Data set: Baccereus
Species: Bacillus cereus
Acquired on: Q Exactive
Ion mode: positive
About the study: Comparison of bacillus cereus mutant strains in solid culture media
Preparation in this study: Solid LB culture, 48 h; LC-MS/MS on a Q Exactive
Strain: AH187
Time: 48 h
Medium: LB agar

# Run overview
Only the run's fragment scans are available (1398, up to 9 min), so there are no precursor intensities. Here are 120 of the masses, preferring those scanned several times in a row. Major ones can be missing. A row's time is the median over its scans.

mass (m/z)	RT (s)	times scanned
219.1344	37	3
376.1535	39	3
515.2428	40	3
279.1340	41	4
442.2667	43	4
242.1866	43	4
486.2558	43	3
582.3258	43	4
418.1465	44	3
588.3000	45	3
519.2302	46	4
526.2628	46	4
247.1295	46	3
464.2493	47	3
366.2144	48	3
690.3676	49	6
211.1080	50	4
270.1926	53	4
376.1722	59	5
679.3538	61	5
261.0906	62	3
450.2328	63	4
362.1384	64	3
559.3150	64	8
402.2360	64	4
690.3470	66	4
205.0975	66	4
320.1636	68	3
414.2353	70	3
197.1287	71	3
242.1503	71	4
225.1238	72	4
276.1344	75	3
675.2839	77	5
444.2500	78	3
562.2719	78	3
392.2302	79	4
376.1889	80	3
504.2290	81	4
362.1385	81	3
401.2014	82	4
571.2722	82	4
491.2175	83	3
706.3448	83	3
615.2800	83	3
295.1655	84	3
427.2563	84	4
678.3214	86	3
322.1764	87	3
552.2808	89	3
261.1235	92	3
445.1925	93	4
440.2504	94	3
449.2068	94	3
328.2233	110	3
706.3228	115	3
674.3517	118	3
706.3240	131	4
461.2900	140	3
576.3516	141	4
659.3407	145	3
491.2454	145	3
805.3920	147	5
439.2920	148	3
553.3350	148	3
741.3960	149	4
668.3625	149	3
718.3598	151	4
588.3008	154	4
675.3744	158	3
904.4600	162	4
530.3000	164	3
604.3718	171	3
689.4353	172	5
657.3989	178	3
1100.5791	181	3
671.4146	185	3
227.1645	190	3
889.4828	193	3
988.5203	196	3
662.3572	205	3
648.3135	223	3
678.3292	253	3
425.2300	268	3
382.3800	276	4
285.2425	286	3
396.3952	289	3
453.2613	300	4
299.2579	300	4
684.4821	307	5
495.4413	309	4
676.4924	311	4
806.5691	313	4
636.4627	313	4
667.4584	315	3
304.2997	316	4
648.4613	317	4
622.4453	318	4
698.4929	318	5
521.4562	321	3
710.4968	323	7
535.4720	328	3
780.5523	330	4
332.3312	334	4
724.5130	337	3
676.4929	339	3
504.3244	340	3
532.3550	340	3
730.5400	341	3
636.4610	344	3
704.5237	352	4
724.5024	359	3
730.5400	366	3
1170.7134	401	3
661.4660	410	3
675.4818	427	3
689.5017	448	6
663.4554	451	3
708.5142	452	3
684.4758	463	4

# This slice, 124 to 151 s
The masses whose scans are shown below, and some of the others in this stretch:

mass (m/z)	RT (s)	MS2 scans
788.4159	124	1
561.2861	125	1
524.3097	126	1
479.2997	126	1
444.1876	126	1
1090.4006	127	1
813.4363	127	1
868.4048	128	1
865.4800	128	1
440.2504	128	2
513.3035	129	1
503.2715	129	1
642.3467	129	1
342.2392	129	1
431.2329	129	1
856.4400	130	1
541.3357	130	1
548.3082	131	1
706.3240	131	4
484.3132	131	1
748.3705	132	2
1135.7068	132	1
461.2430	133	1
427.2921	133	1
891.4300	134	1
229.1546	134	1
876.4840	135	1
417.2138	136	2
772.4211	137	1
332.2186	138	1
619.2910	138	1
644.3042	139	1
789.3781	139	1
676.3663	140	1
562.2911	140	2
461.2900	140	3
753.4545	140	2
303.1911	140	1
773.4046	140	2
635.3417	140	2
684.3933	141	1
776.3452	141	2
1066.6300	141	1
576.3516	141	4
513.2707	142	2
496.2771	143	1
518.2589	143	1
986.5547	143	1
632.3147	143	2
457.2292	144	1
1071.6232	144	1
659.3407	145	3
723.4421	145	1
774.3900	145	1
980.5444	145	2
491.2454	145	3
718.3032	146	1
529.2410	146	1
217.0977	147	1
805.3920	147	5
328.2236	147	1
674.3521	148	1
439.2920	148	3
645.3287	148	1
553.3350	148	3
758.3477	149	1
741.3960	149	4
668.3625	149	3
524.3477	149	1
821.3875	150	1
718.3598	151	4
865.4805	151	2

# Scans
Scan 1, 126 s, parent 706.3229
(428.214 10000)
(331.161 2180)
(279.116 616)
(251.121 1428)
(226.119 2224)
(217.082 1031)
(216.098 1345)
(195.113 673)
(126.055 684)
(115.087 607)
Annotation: Ion C32H48N7O9S+, likely [M+H]+ of C32H47N7O9S; structure open. Class: Polypeptides.
Assigned peaks:
- 428.214: C18H30N5O7+
- 331.161: C13H23N4O6+
- 251.121: C13H19N2OS+
- 226.119: C10H16N3O3+
- 195.113: C10H15N2O2+
- 126.055: C6H8NO2+
- 115.087: C5H11N2O+
Ranked candidates for C32H47N7O9S [M+H]+:
- 0.19 CSCCC(N)C(=O)NC(Cc1ccccc1)C(=O)N1CCCC1C(=O)N1CCCC1C(=O)NC(CCC(N)=O)C(=O)NC(CO)C(=O)O (in silico)
- 0.81 something else

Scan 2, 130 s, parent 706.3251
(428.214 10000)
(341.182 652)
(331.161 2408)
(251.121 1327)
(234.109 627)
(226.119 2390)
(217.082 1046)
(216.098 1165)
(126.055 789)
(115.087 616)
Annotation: Ion C32H48N7O9S+, likely [M+H]+ of C32H47N7O9S; structure open. Class: Polypeptides.
Assigned peaks:
- 331.161: C13H23N4O6+
- 251.121: C13H19N2OS+
- 226.119: C10H16N3O3+
- 217.082: C8H13N2O5+
- 216.098: C8H14N3O4+
- 126.055: C6H8NO2+
- 115.087: C5H11N2O+
Ranked candidates for C32H47N7O9S [M+H]+:
- 0.19 CSCCC(N)C(=O)NC(Cc1ccccc1)C(=O)N1CCCC1C(=O)N1CCCC1C(=O)NC(CCC(N)=O)C(=O)NC(CO)C(=O)O (in silico)
- 0.81 something else

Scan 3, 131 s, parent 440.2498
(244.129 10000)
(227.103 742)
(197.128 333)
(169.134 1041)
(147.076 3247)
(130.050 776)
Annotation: Ion C20H34N5O6+, likely [M+H]+ of C20H33N5O6; structure open.
Assigned peaks:
- 244.129: C10H18N3O4+
- 227.103: C10H15N2O4+
- 169.134: C9H17N2O+
- 147.076: C5H11N2O3+
- 130.050: C5H8NO3+
Ranked candidates for C20H33N5O6 [M+H]+:
- 0.24 CC(C)C(NC(=O)C1CCCN1)C(=O)N1CCCC1C(=O)NC(CCC(N)=O)C(=O)O (in silico)
- 0.76 something else

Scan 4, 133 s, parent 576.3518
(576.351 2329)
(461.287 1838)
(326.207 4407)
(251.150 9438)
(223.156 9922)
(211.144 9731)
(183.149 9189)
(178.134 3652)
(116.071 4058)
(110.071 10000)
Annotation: Ion C28H46N7O6+, likely [M+H]+ of C28H45N7O6; structure open.
Assigned peaks:
- 576.351: precursor
- 461.287: C23H37N6O4+
- 223.156: C11H19N4O+
- 211.144: C11H19N2O2+
- 183.149: C10H19N2O+
- 178.134: C10H16N3+
- 116.071: C5H10NO2+
- 110.071: C5H8N3+

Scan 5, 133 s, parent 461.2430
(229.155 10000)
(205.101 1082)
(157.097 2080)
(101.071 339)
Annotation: Composition C20H37N4O6S+; not identified further.
Assigned peaks:
- 229.155: C11H21N2O3+
- 157.097: C7H13N2O2+

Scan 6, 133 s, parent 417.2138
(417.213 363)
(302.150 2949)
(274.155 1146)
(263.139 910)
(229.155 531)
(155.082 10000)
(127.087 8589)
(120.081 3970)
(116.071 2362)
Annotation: Ion C21H29N4O5+, likely [M+H]+ of C21H28N4O5; structure open. Class: Polypeptides.
Assigned peaks:
- 417.213: precursor
- 302.150: C16H20N3O3+
- 274.155: C15H20N3O2+
- 263.139: C14H19N2O3+
- 229.155: C11H21N2O3+
- 155.082: C7H11N2O2+
- 127.087: C6H11N2O+
- 120.081: C8H10N+
- 116.071: C5H10NO2+
Ranked candidates for C21H28N4O5 [M+H]+:
- 0.21 NCC(=O)N1CCCC1C(=O)NC(Cc1ccccc1)C(=O)N1CCCC1C(=O)O (in silico)
- 0.79 something else

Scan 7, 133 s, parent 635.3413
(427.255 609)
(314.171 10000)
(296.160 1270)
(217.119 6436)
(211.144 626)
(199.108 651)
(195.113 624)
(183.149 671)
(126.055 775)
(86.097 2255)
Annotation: Ion C30H47N6O9+, likely [M+H]+ of C30H46N6O9; structure open.
Assigned peaks:
- 427.255: C20H35N4O6+
- 314.171: C14H24N3O5+
- 296.160: C14H22N3O4+
- 211.144: C11H19N2O2+
- 199.108: C9H15N2O3+
- 195.113: C10H15N2O2+
- 183.149: C10H19N2O+
- 126.055: C6H8NO2+
- 86.097: C5H12N+
Ranked candidates for C30H46N6O9 [M+H]+:
- 0.13 CC(C)CC(NC(=O)C1CCCN1C(=O)C1CCC(=O)N1)C(=O)N1CCCC1C(=O)N1CCCC1C(=O)NC(C(=O)O)C(C)O (in silico)
- 0.03 CCC(C)C(NC(=O)C1CCCN1C(=O)C1CCC(=O)N1)C(=O)N1CCCC1C(=O)N1CCCC1C(=O)NC(C(=O)O)C(C)O (in silico)
- 0.84 something else

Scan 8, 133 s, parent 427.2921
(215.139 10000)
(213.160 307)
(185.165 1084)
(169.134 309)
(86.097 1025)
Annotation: Ion C21H39N4O5+, likely [M+H]+ of C21H38N4O5; structure open. Class: Polypeptides.
Assigned peaks:
- 215.139: C10H19N2O3+
- 185.165: C10H21N2O+
- 86.097: C5H12N+

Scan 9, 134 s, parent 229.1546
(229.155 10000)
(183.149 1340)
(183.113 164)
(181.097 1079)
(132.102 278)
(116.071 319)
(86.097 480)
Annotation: Composition C11H21N2O3+; not identified further. Class: Carboxylic acids and derivatives. Possibly formed in the source.
Assigned peaks:
- 229.155: precursor
- 183.149: C10H19N2O+ (CH2O2 lost)
- 183.113: C9H15N2O2+ (C2H6O lost)
- 181.097: C9H13N2O2+
- 132.102: C6H14NO2+ (C5H7NO lost)
- 116.071: C5H10NO2+
- 86.097: C5H12N+

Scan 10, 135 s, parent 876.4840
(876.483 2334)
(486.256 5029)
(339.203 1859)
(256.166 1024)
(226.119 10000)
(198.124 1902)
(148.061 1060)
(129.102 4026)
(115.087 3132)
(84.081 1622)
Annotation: Ion C41H66N9O12+, likely [M+H]+ of C41H65N9O12; structure open.
Assigned peaks:
- 876.483: precursor
- 256.166: C12H22N3O3+
- 226.119: C10H16N3O3+
- 198.124: C9H16N3O2+
- 148.061: C5H10NO4+
- 129.102: C6H13N2O+
- 115.087: C5H11N2O+
- 84.081: C5H10N+

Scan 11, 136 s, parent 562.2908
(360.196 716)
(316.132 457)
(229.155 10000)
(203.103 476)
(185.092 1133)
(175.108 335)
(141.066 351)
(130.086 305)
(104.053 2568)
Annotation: Ion C24H44N5O8S+, likely [M+H]+ of C24H43N5O8S; structure open.
Assigned peaks:
- 360.196: C16H30N3O4S+
- 316.132: C13H22N3O4S+
- 229.155: C11H21N2O3+
- 203.103: C8H15N2O4+
- 185.092: C8H13N2O3+
- 104.053: C4H10NS+
Ranked candidates for C24H43N5O8S [M+H]+:
- 0.07 CSCCC(NC(=O)C(NC(=O)C(N)C(C)O)C(C)O)C(=O)N1CCCC1C(=O)NC(CC(C)C)C(=O)O (in silico)
- 0.05 CCC(C)C(NC(=O)C1CCCN1C(=O)C(CCSC)NC(=O)C(NC(=O)C(N)C(C)O)C(C)O)C(=O)O (in silico)
- 0.88 something else

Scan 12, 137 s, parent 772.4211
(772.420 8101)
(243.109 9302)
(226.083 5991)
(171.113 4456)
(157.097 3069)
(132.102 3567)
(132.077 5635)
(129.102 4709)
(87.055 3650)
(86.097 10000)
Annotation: Ion C33H58N9O12+, likely [M+H]+ of C33H57N9O12; structure open. Class: Polypeptides.
Assigned peaks:
- 772.420: precursor
- 171.113: C8H15N2O2+
- 157.097: C7H13N2O2+
- 132.102: C6H14NO2+
- 132.077: C4H10N3O2+
- 129.102: C6H13N2O+
- 87.055: C3H7N2O+
- 86.097: C5H12N+

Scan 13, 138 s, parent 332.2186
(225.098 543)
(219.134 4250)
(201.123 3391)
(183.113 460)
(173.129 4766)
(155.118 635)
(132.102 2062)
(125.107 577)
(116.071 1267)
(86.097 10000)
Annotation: Ion C15H30N3O5+, likely [M+H]+ of C15H29N3O5; structure open.
Assigned peaks:
- 219.134: C9H19N2O4+
- 201.123: C9H17N2O3+
- 183.113: C9H15N2O2+
- 173.129: C8H17N2O2+
- 155.118: C8H15N2O+
- 132.102: C6H14NO2+
- 125.107: C7H13N2+
- 116.071: C5H10NO2+
- 86.097: C5H12N+
Ranked candidates for C15H29N3O5 [M+H]+:
- 0.11 Ile-Ser-Ile, CCC(C)C(N)C(=O)NC(CO)C(=O)NC(C(=O)O)C(C)CC
- 0.06 Leu-Ser-Leu, CC(C)CC(N)C(=O)NC(CO)C(=O)NC(CC(C)C)C(=O)O
- 0.04 Ile-Ser-Leu, CCC(C)C(N)C(=O)NC(CO)C(=O)NC(CC(C)C)C(=O)O
- 0.04 Leu-Ser-Ile, CCC(C)C(NC(=O)C(CO)NC(=O)C(N)CC(C)C)C(=O)O
- 0.75 something else

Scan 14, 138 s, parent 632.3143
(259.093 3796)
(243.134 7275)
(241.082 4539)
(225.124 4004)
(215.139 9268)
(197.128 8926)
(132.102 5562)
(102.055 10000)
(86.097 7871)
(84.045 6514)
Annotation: Ion C27H46N5O12+, likely [M+H]+ of C27H45N5O12; structure open.
Assigned peaks:
- 259.093: C10H15N2O6+
- 243.134: C11H19N2O4+
- 241.082: C10H13N2O5+
- 225.124: C11H17N2O3+
- 215.139: C10H19N2O3+
- 197.128: C10H17N2O2+
- 132.102: C6H14NO2+
- 102.055: C4H8NO2+
- 86.097: C5H12N+
- 84.045: C4H6NO+

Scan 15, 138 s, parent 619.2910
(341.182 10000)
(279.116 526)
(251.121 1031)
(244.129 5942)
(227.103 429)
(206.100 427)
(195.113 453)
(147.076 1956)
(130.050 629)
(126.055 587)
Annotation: Ion C29H43N6O7S+, likely [M+H]+ of C29H42N6O7S; structure open.
Assigned peaks:
- 341.182: C15H25N4O5+
- 251.121: C13H19N2OS+
- 244.129: C10H18N3O4+
- 227.103: C10H15N2O4+
- 206.100: C12H16NS+
- 195.113: C10H15N2O2+
- 147.076: C5H11N2O3+
- 130.050: C5H8NO3+
- 126.055: C6H8NO2+
Ranked candidates for C29H42N6O7S [M+H]+:
- 0.22 CSCCC(N)C(=O)NC(Cc1ccccc1)C(=O)N1CCCC1C(=O)N1CCCC1C(=O)NC(CCC(N)=O)C(=O)O (in silico)
- 0.78 something else

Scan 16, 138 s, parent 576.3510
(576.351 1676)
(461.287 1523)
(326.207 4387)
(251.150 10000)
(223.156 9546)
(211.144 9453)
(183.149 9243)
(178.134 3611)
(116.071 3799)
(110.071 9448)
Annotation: Ion C28H46N7O6+, likely [M+H]+ of C28H45N7O6; structure open.
Assigned peaks:
- 576.351: precursor
- 461.287: C23H37N6O4+
- 223.156: C11H19N4O+
- 211.144: C11H19N2O2+
- 183.149: C10H19N2O+
- 178.134: C10H16N3+
- 116.071: C5H10NO2+
- 110.071: C5H8N3+

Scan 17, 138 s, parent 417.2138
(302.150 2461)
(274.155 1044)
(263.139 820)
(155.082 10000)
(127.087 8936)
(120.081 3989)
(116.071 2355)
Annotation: Ion C21H29N4O5+, likely [M+H]+ of C21H28N4O5; structure open. Class: Polypeptides.
Assigned peaks:
- 302.150: C16H20N3O3+
- 274.155: C15H20N3O2+
- 263.139: C14H19N2O3+
- 155.082: C7H11N2O2+
- 127.087: C6H11N2O+
- 120.081: C8H10N+
- 116.071: C5H10NO2+
Ranked candidates for C21H28N4O5 [M+H]+:
- 0.21 NCC(=O)N1CCCC1C(=O)NC(Cc1ccccc1)C(=O)N1CCCC1C(=O)O (in silico)
- 0.79 something else

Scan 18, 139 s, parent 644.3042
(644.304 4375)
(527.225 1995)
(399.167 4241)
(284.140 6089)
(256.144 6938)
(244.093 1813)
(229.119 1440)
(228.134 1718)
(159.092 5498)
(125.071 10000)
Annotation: Ion C30H42N7O9+, likely [M+H]+ of C30H41N7O9; structure open. Class: Polypeptides.
Assigned peaks:
- 644.304: precursor
- 284.140: C16H18N3O2+
- 256.144: C15H18N3O+
- 228.134: C10H18N3O3+
- 159.092: C10H11N2+
- 125.071: C6H9N2O+
Ranked candidates for C30H41N7O9 [M+H]+:
- 0.20 CC(C)C(NC(=O)C(CCC(N)=O)NC(=O)C(CC(=O)O)NC(=O)C(Cc1c[nH]c2ccccc12)NC(=O)C1CCCN1)C(=O)O (in silico)
- 0.80 something else

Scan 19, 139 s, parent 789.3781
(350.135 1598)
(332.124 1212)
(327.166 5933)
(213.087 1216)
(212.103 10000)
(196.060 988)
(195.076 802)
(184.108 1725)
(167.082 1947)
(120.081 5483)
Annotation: Ion C36H53N8O12+, likely [M+H]+ of C36H52N8O12; structure open.
Assigned peaks:
- 213.087: C9H13N2O4+
- 212.103: C9H14N3O3+
- 196.060: C9H10NO4+
- 195.076: C9H11N2O3+
- 184.108: C8H14N3O2+
- 167.082: C8H11N2O2+
- 120.081: C8H10N+

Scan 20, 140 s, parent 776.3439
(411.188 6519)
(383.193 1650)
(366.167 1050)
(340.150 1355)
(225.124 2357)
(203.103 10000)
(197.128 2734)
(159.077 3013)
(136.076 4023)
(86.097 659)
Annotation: Ion C35H50N7O13+, likely [M+H]+ of C35H49N7O13; structure open.
Assigned peaks:
- 225.124: C11H17N2O3+
- 203.103: C8H15N2O4+
- 197.128: C10H17N2O2+
- 159.077: C6H11N2O3+
- 136.076: C8H10NO+
- 86.097: C5H12N+
Ranked candidates for C35H49N7O13 [M+H]+:
- 0.10 CC(C)CC(NC(=O)C1CCC(=O)N1)C(=O)NC(CC(=O)O)C(=O)NC(C)C(=O)NC(Cc1ccc(O)cc1)C(=O)N1CCCC1C(=O)NC(CO)C(=O)O (in silico)
- 0.90 something else

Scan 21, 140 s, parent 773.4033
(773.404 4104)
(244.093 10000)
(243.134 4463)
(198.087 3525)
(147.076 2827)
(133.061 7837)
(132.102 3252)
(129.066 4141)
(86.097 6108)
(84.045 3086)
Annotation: Ion C33H57N8O13+, likely [M+H]+ of C33H56N8O13; structure open.
Assigned peaks:
- 773.404: precursor
- 244.093: C9H14N3O5+
- 243.134: C11H19N2O4+
- 198.087: C8H12N3O3+
- 147.076: C5H11N2O3+
- 133.061: C4H9N2O3+
- 132.102: C6H14NO2+
- 129.066: C5H9N2O2+
- 86.097: C5H12N+
- 84.045: C4H6NO+

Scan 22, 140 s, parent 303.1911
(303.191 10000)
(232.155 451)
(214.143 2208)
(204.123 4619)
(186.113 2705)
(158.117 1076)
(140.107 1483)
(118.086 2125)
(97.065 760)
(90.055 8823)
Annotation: Ion C14H27N2O5+, likely [M+H]+ of C14H26N2O5; structure open.
Assigned peaks:
- 303.191: precursor
- 232.155: C11H22NO4+ (C3H5NO lost)
- 214.143: C11H20NO3+ (C3H7NO2 lost)
- 204.123: C9H18NO4+ (C5H9NO lost)
- 186.113: C9H16NO3+
- 158.117: C8H16NO2+
- 140.107: C8H14NO+
- 118.086: C5H12NO2+
- 97.065: C6H9O+
- 90.055: C3H8NO2+

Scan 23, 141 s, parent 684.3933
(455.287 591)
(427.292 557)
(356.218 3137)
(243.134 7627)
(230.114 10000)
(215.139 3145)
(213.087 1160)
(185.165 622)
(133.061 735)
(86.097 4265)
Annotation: Ion C31H54N7O10+, likely [M+H]+ of C31H53N7O10; structure open. Class: Carboxylic acids and derivatives.
Assigned peaks:
- 243.134: C11H19N2O4+
- 230.114: C9H16N3O4+
- 215.139: C10H19N2O3+
- 213.087: C9H13N2O4+
- 185.165: C10H21N2O+
- 133.061: C4H9N2O3+
- 86.097: C5H12N+

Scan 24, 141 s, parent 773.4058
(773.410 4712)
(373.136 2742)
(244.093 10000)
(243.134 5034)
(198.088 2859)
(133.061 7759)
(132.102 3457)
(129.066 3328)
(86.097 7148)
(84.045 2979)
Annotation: Ion C33H57N8O13+, likely [M+H]+ of C33H56N8O13; structure open.
Assigned peaks:
- 773.410: precursor
- 198.088: C8H12N3O3+
- 133.061: C4H9N2O3+
- 132.102: C6H14NO2+
- 129.066: C5H9N2O2+
- 86.097: C5H12N+
- 84.045: C4H6NO+

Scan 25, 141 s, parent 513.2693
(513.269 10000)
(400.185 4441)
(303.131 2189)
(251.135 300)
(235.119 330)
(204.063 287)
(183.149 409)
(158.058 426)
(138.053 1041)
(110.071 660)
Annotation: Ion C25H38N4NaO6+, likely [M+Na]+ of C25H38N4O6; structure open.
Assigned peaks:
- 513.269: precursor
- 400.185: C19H27N3NaO5+
- 235.119: C11H15N4O2+
- 204.063: C9H11NNaO3+
- 183.149: C10H19N2O+
- 158.058: C8H9NNaO+
- 138.053: C5H9NNaO2+
- 110.071: C5H8N3+
Ranked candidates for C25H38N4O6 [M+Na]+:
- 0.20 tyrosyl-l-valyl-l-prolyl-l-leucine, CC(C)CC(NC(=O)C1CCCN1C(=O)C(NC(=O)C(N)Cc1ccc(O)cc1)C(C)C)C(=O)O
- 0.03 CCC(C)C(NC(=O)C1CCCN1C(=O)C(NC(=O)C(N)Cc1ccc(O)cc1)C(C)C)C(=O)O (in silico)
- 0.77 something else

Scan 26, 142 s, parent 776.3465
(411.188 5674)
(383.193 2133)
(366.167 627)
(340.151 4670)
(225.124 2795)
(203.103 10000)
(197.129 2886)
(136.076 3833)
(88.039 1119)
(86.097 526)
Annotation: Ion C35H50N7O13+, likely [M+H]+ of C35H49N7O13; structure open.
Assigned peaks:
- 225.124: C11H17N2O3+
- 203.103: C8H15N2O4+
- 197.129: C10H17N2O2+
- 136.076: C8H10NO+
- 88.039: C3H6NO2+
- 86.097: C5H12N+
Ranked candidates for C35H49N7O13 [M+H]+:
- 0.10 CC(C)CC(NC(=O)C1CCC(=O)N1)C(=O)NC(CC(=O)O)C(=O)NC(C)C(=O)NC(Cc1ccc(O)cc1)C(=O)N1CCCC1C(=O)NC(CO)C(=O)O (in silico)
- 0.90 something else

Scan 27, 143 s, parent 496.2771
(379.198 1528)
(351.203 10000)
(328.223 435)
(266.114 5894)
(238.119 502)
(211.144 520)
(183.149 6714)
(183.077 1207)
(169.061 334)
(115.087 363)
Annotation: Ion C23H38N5O7+, likely [M+H]+ of C23H37N5O7; structure open.
Assigned peaks:
- 379.198: C18H27N4O5+
- 351.203: C17H27N4O4+
- 328.223: C16H30N3O4+
- 266.114: C12H16N3O4+
- 238.119: C11H16N3O3+
- 211.144: C11H19N2O2+
- 183.149: C10H19N2O+
- 183.077: C8H11N2O3+
Ranked candidates for C23H37N5O7 [M+H]+:
- 0.15 CCC(C)C(NC(=O)C1CCCN1C(=O)CNC(=O)C1CCC(=O)N1)C(=O)NC(C(=O)O)C(C)C (in silico)
- 0.04 CC(C)CC(NC(=O)C1CCCN1C(=O)CNC(=O)C1CCC(=O)N1)C(=O)NC(C(=O)O)C(C)C (in silico)
- 0.81 something else

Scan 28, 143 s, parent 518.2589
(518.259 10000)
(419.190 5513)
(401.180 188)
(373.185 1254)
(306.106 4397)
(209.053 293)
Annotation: Elutes with scan 27, and together they fit one molecule, C23H37N5O7, as [M+H]+ there and [M+Na]+ here. That would make the ion C23H37N5NaO7+.
Assigned peaks:
- 518.259: precursor
- 419.190: C18H28N4NaO6+ (C5H9NO lost)
- 373.185: C17H26N4NaO4+
- 209.053: C7H10N2NaO4+
Ranked candidates for C23H37N5O7 [M+Na]+:
- 0.15 CCC(C)C(NC(=O)C1CCCN1C(=O)CNC(=O)C1CCC(=O)N1)C(=O)NC(C(=O)O)C(C)C (in silico)
- 0.07 CC(C)CC(NC(=O)C1CCCN1C(=O)CNC(=O)C1CCC(=O)N1)C(=O)NC(C(=O)O)C(C)C (in silico)
- 0.78 something else

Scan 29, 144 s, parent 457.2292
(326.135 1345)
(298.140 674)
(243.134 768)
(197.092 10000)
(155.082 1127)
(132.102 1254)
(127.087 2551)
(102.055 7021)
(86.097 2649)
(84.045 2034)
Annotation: Ion C20H33N4O8+, likely [M+H]+ of C20H32N4O8; structure open.
Assigned peaks:
- 326.135: C14H20N3O6+
- 298.140: C13H20N3O5+
- 243.134: C11H19N2O4+
- 197.092: C9H13N2O3+
- 155.082: C7H11N2O2+
- 132.102: C6H14NO2+
- 127.087: C6H11N2O+
- 102.055: C4H8NO2+
- 86.097: C5H12N+
- 84.045: C4H6NO+

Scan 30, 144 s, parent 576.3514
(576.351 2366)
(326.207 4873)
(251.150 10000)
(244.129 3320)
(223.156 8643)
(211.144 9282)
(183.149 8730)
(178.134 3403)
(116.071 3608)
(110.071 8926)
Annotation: Ion C28H46N7O6+, likely [M+H]+ of C28H45N7O6; structure open.
Assigned peaks:
- 576.351: precursor
- 244.129: C10H18N3O4+
- 223.156: C11H19N4O+
- 211.144: C11H19N2O2+
- 183.149: C10H19N2O+
- 178.134: C10H16N3+
- 116.071: C5H10NO2+
- 110.071: C5H8N3+

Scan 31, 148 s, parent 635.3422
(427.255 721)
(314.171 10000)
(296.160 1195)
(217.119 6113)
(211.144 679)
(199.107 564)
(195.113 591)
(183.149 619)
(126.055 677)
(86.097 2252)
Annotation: Ion C30H47N6O9+, likely [M+H]+ of C30H46N6O9; structure open.
Assigned peaks:
- 427.255: C20H35N4O6+
- 314.171: C14H24N3O5+
- 296.160: C14H22N3O4+
- 217.119: C9H17N2O4+
- 211.144: C11H19N2O2+
- 199.107: C9H15N2O3+
- 195.113: C10H15N2O2+
- 183.149: C10H19N2O+
- 126.055: C6H8NO2+
- 86.097: C5H12N+
Ranked candidates for C30H46N6O9 [M+H]+:
- 0.13 CC(C)CC(NC(=O)C1CCCN1C(=O)C1CCC(=O)N1)C(=O)N1CCCC1C(=O)N1CCCC1C(=O)NC(C(=O)O)C(C)O (in silico)
- 0.03 CCC(C)C(NC(=O)C1CCCN1C(=O)C1CCC(=O)N1)C(=O)N1CCCC1C(=O)N1CCCC1C(=O)NC(C(=O)O)C(C)O (in silico)
- 0.84 something else

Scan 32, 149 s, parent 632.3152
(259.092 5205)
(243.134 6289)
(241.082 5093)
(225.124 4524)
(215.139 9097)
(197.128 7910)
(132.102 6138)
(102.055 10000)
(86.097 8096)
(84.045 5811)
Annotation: Ion C27H46N5O12+, likely [M+H]+ of C27H45N5O12; structure open.
Assigned peaks:
- 259.092: C10H15N2O6+
- 243.134: C11H19N2O4+
- 241.082: C10H13N2O5+
- 225.124: C11H17N2O3+
- 215.139: C10H19N2O3+
- 197.128: C10H17N2O2+
- 132.102: C6H14NO2+
- 102.055: C4H8NO2+
- 86.097: C5H12N+
- 84.045: C4H6NO+

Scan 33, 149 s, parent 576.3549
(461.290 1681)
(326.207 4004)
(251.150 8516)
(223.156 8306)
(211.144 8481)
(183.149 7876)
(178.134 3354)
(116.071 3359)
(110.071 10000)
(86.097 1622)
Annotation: Ion C28H46N7O6+, likely [M+H]+ of C28H45N7O6; structure open.
Assigned peaks:
- 326.207: C16H28N3O4+
- 223.156: C11H19N4O+
- 211.144: C11H19N2O2+
- 183.149: C10H19N2O+
- 178.134: C10H16N3+
- 116.071: C5H10NO2+
- 110.071: C5H8N3+
- 86.097: C5H12N+

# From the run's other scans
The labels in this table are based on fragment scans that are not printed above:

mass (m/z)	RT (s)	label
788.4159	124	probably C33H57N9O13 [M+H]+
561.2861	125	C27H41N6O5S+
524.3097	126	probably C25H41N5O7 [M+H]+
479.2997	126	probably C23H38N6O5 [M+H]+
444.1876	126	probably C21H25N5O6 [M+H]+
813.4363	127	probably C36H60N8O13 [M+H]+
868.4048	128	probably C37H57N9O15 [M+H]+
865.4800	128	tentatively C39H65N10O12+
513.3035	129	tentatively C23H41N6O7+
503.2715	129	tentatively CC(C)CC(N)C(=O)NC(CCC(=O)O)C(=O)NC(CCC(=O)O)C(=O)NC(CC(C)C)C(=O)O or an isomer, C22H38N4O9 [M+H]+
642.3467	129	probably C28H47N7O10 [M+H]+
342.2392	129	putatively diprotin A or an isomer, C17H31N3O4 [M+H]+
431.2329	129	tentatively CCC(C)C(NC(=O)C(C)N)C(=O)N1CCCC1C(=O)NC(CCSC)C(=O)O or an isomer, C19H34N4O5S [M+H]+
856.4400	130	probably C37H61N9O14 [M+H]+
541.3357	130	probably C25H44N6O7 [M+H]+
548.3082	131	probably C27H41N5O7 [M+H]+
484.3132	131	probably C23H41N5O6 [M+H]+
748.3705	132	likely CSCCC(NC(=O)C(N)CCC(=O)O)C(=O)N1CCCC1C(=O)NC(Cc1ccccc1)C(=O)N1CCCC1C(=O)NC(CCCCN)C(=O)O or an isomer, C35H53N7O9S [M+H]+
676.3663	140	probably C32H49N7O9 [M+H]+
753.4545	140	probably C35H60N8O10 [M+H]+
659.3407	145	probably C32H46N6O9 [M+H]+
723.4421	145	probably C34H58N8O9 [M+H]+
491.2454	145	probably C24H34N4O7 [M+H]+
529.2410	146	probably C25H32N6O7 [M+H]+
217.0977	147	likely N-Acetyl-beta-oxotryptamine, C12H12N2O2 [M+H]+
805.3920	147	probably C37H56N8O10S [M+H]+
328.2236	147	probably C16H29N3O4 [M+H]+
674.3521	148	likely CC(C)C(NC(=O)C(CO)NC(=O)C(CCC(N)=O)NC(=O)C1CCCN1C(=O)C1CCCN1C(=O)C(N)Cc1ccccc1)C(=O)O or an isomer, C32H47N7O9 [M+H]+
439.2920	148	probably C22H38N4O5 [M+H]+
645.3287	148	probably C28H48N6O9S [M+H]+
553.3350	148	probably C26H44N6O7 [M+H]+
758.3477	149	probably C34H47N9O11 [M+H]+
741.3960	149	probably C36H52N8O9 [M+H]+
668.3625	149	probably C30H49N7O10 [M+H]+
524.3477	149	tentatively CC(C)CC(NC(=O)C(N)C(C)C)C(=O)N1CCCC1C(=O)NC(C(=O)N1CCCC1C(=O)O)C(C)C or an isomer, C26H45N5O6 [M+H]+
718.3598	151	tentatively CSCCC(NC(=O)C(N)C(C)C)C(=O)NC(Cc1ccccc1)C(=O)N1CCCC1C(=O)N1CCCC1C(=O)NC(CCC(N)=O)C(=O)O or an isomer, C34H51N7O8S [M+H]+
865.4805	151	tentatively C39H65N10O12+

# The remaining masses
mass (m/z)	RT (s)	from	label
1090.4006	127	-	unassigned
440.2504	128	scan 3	probably C20H33N5O6 [M+H]+
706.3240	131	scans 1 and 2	probably C32H47N7O9S [M+H]+
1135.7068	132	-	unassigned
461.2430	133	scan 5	C20H37N4O6S+
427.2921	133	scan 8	probably C21H38N4O5 [M+H]+
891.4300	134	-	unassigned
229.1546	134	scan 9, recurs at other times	C11H21N2O3+ (perhaps background, or a peak's tail)
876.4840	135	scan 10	probably C41H65N9O12 [M+H]+
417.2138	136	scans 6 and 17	probably C21H28N4O5 [M+H]+
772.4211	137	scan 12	probably C33H57N9O12 [M+H]+
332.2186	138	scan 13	probably C15H29N3O5 [M+H]+
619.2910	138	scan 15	probably C29H42N6O7S [M+H]+
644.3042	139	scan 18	probably C30H41N7O9 [M+H]+
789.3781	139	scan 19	probably C36H52N8O12 [M+H]+
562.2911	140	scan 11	probably C24H43N5O8S [M+H]+
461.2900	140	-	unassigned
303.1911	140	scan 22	probably C14H26N2O5 [M+H]+
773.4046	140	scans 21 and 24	probably C33H56N8O13 [M+H]+
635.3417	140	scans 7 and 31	probably C30H46N6O9 [M+H]+
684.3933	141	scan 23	probably C31H53N7O10 [M+H]+
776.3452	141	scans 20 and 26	probably C35H49N7O13 [M+H]+
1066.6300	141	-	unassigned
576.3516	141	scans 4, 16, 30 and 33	probably C28H45N7O6 [M+H]+
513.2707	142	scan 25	probably C25H38N4O6 [M+Na]+
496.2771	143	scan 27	probably C23H37N5O7 [M+H]+
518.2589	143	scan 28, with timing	probably [M+Na]+ of the molecule that gives 496.2771 (C23H37N5O7)
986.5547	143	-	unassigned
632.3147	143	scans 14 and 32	probably C27H45N5O12 [M+H]+
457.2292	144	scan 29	probably C20H32N4O8 [M+H]+
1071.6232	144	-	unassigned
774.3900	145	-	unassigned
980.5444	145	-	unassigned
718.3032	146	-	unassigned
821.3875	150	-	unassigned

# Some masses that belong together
- At 143 s, 2 masses probably come from one molecule, C23H37N5O7: 496.2771 [M+H]+ and 518.2589 [M+Na]+.